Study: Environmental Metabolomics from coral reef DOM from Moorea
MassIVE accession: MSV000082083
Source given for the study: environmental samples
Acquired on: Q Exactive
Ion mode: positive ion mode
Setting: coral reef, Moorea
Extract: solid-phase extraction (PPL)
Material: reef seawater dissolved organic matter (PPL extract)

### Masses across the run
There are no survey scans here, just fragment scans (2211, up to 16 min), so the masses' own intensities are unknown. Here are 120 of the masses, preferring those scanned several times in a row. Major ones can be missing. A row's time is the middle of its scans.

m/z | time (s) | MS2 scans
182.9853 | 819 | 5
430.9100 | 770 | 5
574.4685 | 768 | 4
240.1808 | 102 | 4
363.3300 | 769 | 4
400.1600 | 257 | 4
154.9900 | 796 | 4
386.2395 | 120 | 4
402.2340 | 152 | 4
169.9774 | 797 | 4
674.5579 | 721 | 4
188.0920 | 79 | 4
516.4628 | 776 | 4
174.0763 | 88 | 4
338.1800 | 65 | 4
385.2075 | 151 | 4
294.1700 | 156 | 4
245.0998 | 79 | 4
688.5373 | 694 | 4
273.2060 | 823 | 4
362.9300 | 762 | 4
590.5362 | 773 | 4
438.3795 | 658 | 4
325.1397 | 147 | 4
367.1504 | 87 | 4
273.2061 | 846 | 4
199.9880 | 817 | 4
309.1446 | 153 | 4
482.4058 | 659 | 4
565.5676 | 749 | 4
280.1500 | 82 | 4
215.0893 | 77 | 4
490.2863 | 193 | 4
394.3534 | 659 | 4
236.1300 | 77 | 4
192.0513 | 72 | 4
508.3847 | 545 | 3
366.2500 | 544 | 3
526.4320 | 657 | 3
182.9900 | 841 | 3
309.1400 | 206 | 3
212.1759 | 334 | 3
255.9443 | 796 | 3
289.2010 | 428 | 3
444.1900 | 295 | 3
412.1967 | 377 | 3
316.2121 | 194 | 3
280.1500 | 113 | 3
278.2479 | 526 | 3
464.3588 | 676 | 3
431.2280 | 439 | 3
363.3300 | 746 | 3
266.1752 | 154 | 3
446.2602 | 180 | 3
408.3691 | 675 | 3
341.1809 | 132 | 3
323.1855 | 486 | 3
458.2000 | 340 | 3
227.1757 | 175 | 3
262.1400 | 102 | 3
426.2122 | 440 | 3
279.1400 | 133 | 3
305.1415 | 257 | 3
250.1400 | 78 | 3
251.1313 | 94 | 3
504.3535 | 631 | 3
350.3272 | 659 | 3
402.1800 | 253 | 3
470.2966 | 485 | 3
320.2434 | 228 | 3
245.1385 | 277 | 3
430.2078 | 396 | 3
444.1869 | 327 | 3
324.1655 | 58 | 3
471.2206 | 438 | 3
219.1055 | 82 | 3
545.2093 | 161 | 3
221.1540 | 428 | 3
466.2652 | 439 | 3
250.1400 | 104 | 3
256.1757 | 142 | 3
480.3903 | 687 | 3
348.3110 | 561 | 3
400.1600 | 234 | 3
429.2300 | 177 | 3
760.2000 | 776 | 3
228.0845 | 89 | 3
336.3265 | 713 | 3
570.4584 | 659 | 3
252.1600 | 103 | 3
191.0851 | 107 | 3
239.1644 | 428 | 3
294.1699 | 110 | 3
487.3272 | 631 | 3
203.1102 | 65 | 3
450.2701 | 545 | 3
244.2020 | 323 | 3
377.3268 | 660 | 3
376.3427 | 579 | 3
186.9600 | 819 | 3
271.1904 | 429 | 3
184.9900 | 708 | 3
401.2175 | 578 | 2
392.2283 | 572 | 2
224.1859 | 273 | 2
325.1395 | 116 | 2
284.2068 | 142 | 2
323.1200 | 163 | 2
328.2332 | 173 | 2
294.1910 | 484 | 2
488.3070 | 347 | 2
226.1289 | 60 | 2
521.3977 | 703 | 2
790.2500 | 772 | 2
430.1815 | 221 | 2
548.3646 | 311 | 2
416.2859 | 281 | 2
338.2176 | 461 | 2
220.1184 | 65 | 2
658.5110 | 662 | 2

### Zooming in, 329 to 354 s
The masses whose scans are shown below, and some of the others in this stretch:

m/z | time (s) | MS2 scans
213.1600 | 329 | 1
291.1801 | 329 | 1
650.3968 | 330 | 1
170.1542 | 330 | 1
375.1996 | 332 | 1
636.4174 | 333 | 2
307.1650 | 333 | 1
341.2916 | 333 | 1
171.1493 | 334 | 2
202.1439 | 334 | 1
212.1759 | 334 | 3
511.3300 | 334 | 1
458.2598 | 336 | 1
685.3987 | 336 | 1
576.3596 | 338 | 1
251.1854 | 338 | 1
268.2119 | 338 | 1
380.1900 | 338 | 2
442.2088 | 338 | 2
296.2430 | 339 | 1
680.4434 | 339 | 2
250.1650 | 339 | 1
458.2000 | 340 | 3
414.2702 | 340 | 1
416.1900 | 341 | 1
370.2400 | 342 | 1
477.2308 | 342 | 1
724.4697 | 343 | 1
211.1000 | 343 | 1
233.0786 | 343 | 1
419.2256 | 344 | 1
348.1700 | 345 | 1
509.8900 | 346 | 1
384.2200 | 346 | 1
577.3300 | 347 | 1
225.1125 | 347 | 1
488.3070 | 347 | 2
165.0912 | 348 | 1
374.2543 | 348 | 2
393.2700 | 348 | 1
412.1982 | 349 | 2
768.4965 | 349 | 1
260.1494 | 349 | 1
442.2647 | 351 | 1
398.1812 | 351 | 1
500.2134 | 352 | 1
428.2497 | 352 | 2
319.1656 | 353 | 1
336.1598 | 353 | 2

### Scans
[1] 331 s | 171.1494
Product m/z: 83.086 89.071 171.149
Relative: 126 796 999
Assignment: C9H19N2O+; most likely C9H18N2O as [M+H]+. No structure assigned. (p = 0.93).
Peak formulas, by exact mass: 171.149 C9H19N2O+ precursor; 89.071 C3H9N2O+ loss of C6H10; 83.086 C6H11+ loss of C3H8N2O
Structure candidates for C9H18N2O [M+H]+, most likely first: 2-amino-N-cyclohexylpropanamide, CC(N)C(=O)NC1CCCCC1 0.08; 2-(methylamino)-N-(1-methylcyclopentyl)acetamide, CNCC(=O)NC1(C)CCCC1 0.04; 1-Cyclohexyl-3-ethylurea, CCNC(=O)NC1CCCCC1 0.04; not listed 0.84

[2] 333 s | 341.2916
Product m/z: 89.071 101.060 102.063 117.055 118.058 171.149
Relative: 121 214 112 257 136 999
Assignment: Ion formula probably C18H37N4O2+. (p = 0.88).
Peak formulas, by exact mass: 171.149 C9H19N2O+ loss of C9H18N2O; 101.060 C5H9O2+; 89.071 C3H9N2O+

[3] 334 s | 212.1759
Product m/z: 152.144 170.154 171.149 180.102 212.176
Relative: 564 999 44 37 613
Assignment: C11H22N3O+; most likely C11H21N3O as [M+H]+. No structure assigned. (p = 0.81).
Peak formulas, by exact mass: 212.176 C11H22N3O+ precursor; 171.149 C9H19N2O+ loss of C2H3N; 170.154 C10H20NO+ loss of CH2N2; 152.144 C10H18N+ loss of CH4N2O

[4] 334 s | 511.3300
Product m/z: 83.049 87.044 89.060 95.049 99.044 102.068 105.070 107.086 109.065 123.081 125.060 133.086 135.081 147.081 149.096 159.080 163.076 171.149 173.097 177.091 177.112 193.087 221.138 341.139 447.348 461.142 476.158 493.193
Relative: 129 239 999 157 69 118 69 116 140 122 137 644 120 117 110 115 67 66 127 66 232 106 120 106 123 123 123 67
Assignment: By mass alone: 171.149 C9H19N2O+, 159.080 C11H11O+, 149.096 C10H13O+, 135.081 C9H11O+, 133.086 C6H13O3+, 125.060 C7H9O2+, 123.081 C8H11O+, 109.065 C7H9O+, 107.086 C8H11+, 105.070 C8H9+, 99.044 C5H7O2+, 95.049 C6H7O+, 89.060 C4H9O2+, 87.044 C4H7O2+, 83.049 C5H7O+. Often a marker: 133.086 (polyethylene glycol unit), 89.060 (polyethylene glycol unit); isomers are possible.

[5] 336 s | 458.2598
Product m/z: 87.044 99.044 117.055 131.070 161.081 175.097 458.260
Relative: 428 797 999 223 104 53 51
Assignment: C19H40NO11+; most likely C19H36O11 as [M+NH4]+. No structure assigned. (p = 0.97). Class: Carboxylic acids and derivatives.
Peak formulas, by exact mass: 458.260 C19H40NO11+ precursor; 175.097 C8H15O4+; 161.081 C7H13O4+; 131.070 C6H11O3+; 117.055 C5H9O3+; 99.044 C5H7O2+; 87.044 C4H7O2+
Structure candidates for C19H36O11 [M+NH4]+, most likely first: COC(=O)CCOCCOCCOCCOCCOCCOCCOCCC(=O)O 0.22; COC(=O)CCOCCOCCOCCOCCOCCOCCOCC(=O)OC 0.14; not listed 0.64

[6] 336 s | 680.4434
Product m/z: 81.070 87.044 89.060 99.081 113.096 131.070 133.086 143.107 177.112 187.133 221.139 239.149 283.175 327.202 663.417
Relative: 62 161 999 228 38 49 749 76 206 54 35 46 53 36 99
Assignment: Tentatively OCCOCCOCCOCCOCCOCCOCCCCOCCOCCOCCOCCOCCOCCOCCO or a related isomer (C30H62O15, [M+NH4]+). (p = 0.52).
Peak formulas, by exact mass: 663.417 C30H63O15+ loss of NH3; 283.175 C12H27O7+; 239.149 C10H23O6+; 187.133 C10H19O3+; 177.112 C8H17O4+; 143.107 C8H15O2+; 133.086 C6H13O3+; 131.070 C6H11O3+; 99.081 C6H11O+; 89.060 C4H9O2+; 87.044 C4H7O2+; 81.070 C6H9+

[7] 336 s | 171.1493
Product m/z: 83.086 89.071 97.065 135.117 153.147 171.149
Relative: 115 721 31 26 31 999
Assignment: C9H19N2O+; most likely C9H18N2O as [M+H]+. No structure assigned. (p = 0.88).
Peak formulas, by exact mass: 171.149 C9H19N2O+ precursor; 97.065 C6H9O+ loss of C3H10N2; 89.071 C3H9N2O+ loss of C6H10; 83.086 C6H11+ loss of C3H8N2O
Structure candidates for C9H18N2O [M+H]+, most likely first: 3-Cyclohexyl-1,1-dimethylurea, CN(C)C(=O)NC1CCCCC1 0.14; 1-Cyclohexyl-3-ethylurea, CCNC(=O)NC1CCCCC1 0.05; not listed 0.81

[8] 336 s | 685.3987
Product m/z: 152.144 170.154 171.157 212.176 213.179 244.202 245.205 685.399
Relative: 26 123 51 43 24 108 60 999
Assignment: Elutes with scan 6, and the two masses fit one molecule, C30H62O15, as [M+NH4]+ there and [M+Na]+ here. The ion is then C30H62NaO15+.

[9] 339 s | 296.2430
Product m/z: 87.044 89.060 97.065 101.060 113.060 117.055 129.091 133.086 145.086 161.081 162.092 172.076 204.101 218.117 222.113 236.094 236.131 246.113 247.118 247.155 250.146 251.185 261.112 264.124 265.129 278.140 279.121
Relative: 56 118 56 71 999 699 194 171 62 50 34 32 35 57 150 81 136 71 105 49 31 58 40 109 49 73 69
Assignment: By mass alone: 89.060 C4H9O2+, 87.044 C4H7O2+.

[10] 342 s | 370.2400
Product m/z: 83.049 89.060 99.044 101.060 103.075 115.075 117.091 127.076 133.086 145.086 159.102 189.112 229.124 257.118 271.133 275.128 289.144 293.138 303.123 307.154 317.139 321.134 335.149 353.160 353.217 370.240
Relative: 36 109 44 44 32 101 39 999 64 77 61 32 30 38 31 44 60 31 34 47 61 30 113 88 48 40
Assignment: By mass alone: 159.102 C8H15O3+, 145.086 C7H13O3+, 133.086 C6H13O3+, 127.076 C7H11O2+, 115.075 C6H11O2+, 89.060 C4H9O2+.

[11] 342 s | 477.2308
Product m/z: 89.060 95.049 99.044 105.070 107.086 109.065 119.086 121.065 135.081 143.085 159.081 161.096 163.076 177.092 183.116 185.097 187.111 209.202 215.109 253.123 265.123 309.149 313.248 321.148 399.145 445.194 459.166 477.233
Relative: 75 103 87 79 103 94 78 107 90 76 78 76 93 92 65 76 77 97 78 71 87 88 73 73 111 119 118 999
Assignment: C20H38NaO11+; most likely C20H38O11 as [M+Na]+. No structure assigned. This ion alone may not settle the call. (p = 0.87).
Peak formulas, by exact mass: 477.233 C20H38NaO11+ precursor; 253.123 C17H17O2+; 187.111 C13H15O+; 185.097 C13H13O+; 183.116 C14H15+; 177.092 C11H13O2+; 163.076 C10H11O2+; 161.096 C11H13O+; 159.081 C11H11O+; 143.085 C11H11+; 135.081 C9H11O+; 121.065 C8H9O+; 119.086 C9H11+; 109.065 C7H9O+; 107.086 C8H11+; 105.070 C8H9+; 99.044 C5H7O2+; 95.049 C6H7O+; 89.060 C4H9O2+

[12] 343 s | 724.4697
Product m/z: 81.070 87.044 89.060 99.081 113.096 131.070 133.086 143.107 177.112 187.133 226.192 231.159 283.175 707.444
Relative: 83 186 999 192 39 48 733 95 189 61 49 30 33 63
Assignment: C32H70NO16+; most likely C32H66O16 as [M+NH4]+. No structure assigned. (p = 0.80). Class: Organooxygen compounds.
Peak formulas, by exact mass: 707.444 C32H67O16+ loss of NH3; 187.133 C10H19O3+; 177.112 C8H17O4+; 143.107 C8H15O2+; 133.086 C6H13O3+; 131.070 C6H11O3+; 99.081 C6H11O+; 89.060 C4H9O2+; 87.044 C4H7O2+; 81.070 C6H9+

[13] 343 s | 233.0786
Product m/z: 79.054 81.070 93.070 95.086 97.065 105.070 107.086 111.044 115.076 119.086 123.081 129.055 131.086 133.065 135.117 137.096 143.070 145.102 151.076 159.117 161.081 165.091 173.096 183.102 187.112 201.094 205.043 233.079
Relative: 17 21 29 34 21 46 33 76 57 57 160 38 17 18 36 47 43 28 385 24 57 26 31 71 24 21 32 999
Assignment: Ion formula probably C11H14NaO4+. (p = 0.50).
Peak formulas, by exact mass: 233.079 C11H14NaO4+ precursor; 165.091 C10H13O2+ loss of CHNaO2; 161.081 C7H13O4+ loss of C4HNa; 151.076 C9H11O2+ loss of C2H3NaO2; 143.070 C7H11O3+ loss of C4H3NaO; 137.096 C9H13O+ loss of C2HNaO3; 133.065 C9H9O+ loss of C2H5NaO3; 131.086 C10H11+ loss of CH3NaO4; 129.055 C6H9O3+ loss of C5H5NaO; 123.081 C8H11O+ loss of C3H3NaO3; 119.086 C9H11+ loss of C2H3NaO4; 115.076 C6H11O2+ loss of C5H3NaO2; 111.044 C6H7O2+ loss of C5H7NaO2; 107.086 C8H11+ loss of C3H3NaO4; 105.070 C8H9+ loss of C3H5NaO4; 97.065 C6H9O+ loss of C5H5NaO3; 95.086 C7H11+ loss of C4H3NaO4; 93.070 C7H9+ loss of C4H5NaO4; 81.070 C6H9+ loss of C5H5NaO4; 79.054 C6H7+ loss of C5H7NaO4

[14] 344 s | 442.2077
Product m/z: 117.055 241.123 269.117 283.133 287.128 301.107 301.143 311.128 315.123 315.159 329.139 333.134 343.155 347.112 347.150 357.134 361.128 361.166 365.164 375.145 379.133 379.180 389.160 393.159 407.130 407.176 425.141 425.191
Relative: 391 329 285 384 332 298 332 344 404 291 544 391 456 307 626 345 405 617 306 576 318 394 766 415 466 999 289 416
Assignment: C21H32NO9+; most likely C21H28O9 as [M+NH4]+. No structure assigned. (p = 0.96).
Peak formulas, by exact mass: 389.160 C21H25O7+ loss of 2 H2O + NH3; 375.145 C20H23O7+; 361.166 C20H25O6+; 361.128 C19H21O7+; 357.134 C20H21O6+; 347.150 C19H23O6+; 347.112 C18H19O7+; 343.155 C20H23O5+; 333.134 C18H21O6+; 329.139 C19H21O5+; 315.159 C19H23O4+; 315.123 C18H19O5+; 311.128 C19H19O4+; 301.143 C18H21O4+; 283.133 C18H19O3+; 241.123 C16H17O2+; 117.055 C5H9O3+

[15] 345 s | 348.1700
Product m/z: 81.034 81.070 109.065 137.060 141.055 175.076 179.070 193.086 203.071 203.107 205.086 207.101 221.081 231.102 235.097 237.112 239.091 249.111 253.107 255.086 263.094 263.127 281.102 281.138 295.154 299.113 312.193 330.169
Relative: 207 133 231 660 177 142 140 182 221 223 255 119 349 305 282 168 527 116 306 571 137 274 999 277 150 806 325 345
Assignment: Mass differences fit HCl to 312.193. By mass alone: 141.055 C7H9O3+, 137.060 C8H9O2+, 109.065 C7H9O+, 81.070 C6H9+, 81.034 C5H5O+.

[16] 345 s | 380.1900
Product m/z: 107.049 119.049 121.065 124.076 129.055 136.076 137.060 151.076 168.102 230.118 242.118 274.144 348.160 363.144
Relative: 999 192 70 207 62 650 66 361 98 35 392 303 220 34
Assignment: By mass alone: 168.102 C9H14NO2+, 151.076 C9H11O2+, 137.060 C8H9O2+, 136.076 C8H10NO+, 129.055 C6H9O3+, 124.076 C7H10NO+, 121.065 C8H9O+, 107.049 C7H7O+. Often a marker: 136.076 (tyrosine immonium); isomers are possible. Candidate ion formulas, none certain: C20H30NO4S+ 0.23.

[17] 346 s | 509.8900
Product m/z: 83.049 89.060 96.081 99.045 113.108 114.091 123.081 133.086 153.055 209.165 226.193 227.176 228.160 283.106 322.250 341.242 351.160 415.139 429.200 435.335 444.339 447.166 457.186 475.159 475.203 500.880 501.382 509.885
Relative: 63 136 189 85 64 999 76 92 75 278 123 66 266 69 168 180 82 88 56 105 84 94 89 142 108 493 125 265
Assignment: By mass alone: 153.055 C8H9O3+, 133.086 C6H13O3+, 114.091 C6H12NO+, 113.108 C6H13N2+, 99.045 C5H7O2+, 96.081 C6H10N+, 89.060 C4H9O2+, 83.049 C5H7O+.

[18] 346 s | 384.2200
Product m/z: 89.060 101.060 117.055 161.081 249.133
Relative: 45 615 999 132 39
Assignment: By mass alone: 161.081 C7H13O4+, 117.055 C5H9O3+, 101.060 C5H9O2+. Candidate ion formulas, none certain: C20H34NO4S+ 0.33.

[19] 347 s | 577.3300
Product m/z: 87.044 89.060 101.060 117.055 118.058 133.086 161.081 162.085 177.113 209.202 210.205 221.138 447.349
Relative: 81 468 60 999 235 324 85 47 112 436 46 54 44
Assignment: By mass alone: 161.081 C7H13O4+, 133.086 C6H13O3+, 117.055 C5H9O3+, 101.060 C5H9O2+, 89.060 C4H9O2+, 87.044 C4H7O2+. Often a marker: 133.086 (polyethylene glycol unit), 89.060 (polyethylene glycol unit); isomers are possible.

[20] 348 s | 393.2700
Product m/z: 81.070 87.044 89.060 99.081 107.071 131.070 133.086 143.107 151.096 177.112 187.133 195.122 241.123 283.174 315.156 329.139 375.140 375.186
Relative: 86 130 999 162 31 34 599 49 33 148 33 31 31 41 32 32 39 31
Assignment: By mass alone: 133.086 C6H13O3+, 99.081 C6H11O+, 89.060 C4H9O2+, 87.044 C4H7O2+, 81.070 C6H9+. Often a marker: 133.086 (polyethylene glycol unit), 89.060 (polyethylene glycol unit); isomers are possible.

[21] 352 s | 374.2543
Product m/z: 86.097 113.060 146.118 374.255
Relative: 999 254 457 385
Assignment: C19H36NO6+; most likely C19H35NO6 as [M+H]+. No structure assigned. This scan alone may not settle the call. (p = 0.85).
Peak formulas, by exact mass: 374.255 C19H36NO6+ precursor; 146.118 C7H16NO2+; 113.060 C6H9O2+; 86.097 C5H12N+

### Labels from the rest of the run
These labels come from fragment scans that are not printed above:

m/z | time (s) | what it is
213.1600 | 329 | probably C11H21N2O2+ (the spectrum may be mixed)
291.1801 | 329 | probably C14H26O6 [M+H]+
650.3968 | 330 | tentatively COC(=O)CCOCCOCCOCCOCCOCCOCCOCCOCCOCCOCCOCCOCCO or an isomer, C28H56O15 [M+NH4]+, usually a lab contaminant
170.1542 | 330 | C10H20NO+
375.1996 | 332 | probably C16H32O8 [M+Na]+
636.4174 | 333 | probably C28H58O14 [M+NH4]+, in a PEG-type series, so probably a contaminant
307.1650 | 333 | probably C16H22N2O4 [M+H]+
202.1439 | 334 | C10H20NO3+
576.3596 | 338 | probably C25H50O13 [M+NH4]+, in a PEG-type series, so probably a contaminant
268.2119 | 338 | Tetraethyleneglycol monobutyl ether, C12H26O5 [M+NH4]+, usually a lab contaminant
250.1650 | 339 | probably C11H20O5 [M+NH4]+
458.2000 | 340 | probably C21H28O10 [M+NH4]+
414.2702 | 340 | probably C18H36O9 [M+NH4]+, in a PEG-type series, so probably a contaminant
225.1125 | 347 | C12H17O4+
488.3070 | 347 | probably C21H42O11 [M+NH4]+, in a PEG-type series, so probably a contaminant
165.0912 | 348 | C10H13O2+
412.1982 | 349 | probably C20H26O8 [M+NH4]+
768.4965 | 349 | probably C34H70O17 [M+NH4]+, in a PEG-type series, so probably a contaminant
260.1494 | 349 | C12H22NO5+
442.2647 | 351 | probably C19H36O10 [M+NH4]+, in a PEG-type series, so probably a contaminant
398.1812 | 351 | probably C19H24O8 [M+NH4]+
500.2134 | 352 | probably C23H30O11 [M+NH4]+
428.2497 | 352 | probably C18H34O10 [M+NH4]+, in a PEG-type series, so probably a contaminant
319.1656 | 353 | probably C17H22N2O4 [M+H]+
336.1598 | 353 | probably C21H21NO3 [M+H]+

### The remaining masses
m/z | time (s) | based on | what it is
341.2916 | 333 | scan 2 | tentatively C18H37N4O2+
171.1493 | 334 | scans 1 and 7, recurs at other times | probably C9H18N2O [M+H]+ (perhaps background, or a peak's tail)
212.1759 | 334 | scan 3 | probably C11H21N3O [M+H]+
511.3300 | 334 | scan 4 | not assigned
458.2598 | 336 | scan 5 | probably C19H36O11 [M+NH4]+, in a PEG-type series, so probably a contaminant
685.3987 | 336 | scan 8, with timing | probably [M+Na]+ of the molecule that gives 680.4434 (C30H62O15), usually a lab contaminant
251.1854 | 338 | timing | probably [M+H]+ of the molecule that gives 268.2119 (Tetraethyleneglycol monobutyl ether), usually a lab contaminant
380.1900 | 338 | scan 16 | not assigned
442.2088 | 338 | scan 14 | probably C21H28O9 [M+NH4]+
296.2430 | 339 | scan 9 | not assigned
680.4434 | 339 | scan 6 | tentatively OCCOCCOCCOCCOCCOCCOCCCCOCCOCCOCCOCCOCCOCCOCCO or an isomer, C30H62O15 [M+NH4]+, usually a lab contaminant
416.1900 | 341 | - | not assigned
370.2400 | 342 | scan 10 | not assigned
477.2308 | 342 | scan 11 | probably C20H38O11 [M+Na]+
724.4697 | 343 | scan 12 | probably C32H66O16 [M+NH4]+, in a PEG-type series, so probably a contaminant
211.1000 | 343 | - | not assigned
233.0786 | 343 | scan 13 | tentatively C11H14NaO4+
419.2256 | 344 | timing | probably [M+Na]+ of the molecule that gives 414.2702 (C18H36O9), in a PEG-type series, so probably a contaminant
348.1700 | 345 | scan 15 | not assigned
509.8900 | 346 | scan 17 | not assigned
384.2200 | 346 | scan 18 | not assigned
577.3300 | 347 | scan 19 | not assigned
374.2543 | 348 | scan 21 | probably C19H35NO6 [M+H]+
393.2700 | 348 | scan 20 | not assigned

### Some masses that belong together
- At 338 s, 2 masses probably come from one molecule, Tetraethyleneglycol monobutyl ether (C12H26O5), usually a lab contaminant: 268.2119 [M+NH4]+ and 251.1854 [M+H]+.
- At 339 s, 2 masses probably come from one molecule, tentatively OCCOCCOCCOCCOCCOCCOCCCCOCCOCCOCCOCCOCCOCCOCCO or an isomer (C30H62O15), usually a lab contaminant: 680.4434 [M+NH4]+ and 685.3987 [M+Na]+.
- At 340 s, 2 masses probably come from one molecule, C18H36O9, in a PEG-type series, so probably a contaminant: 414.2702 [M+NH4]+ and 419.2256 [M+Na]+.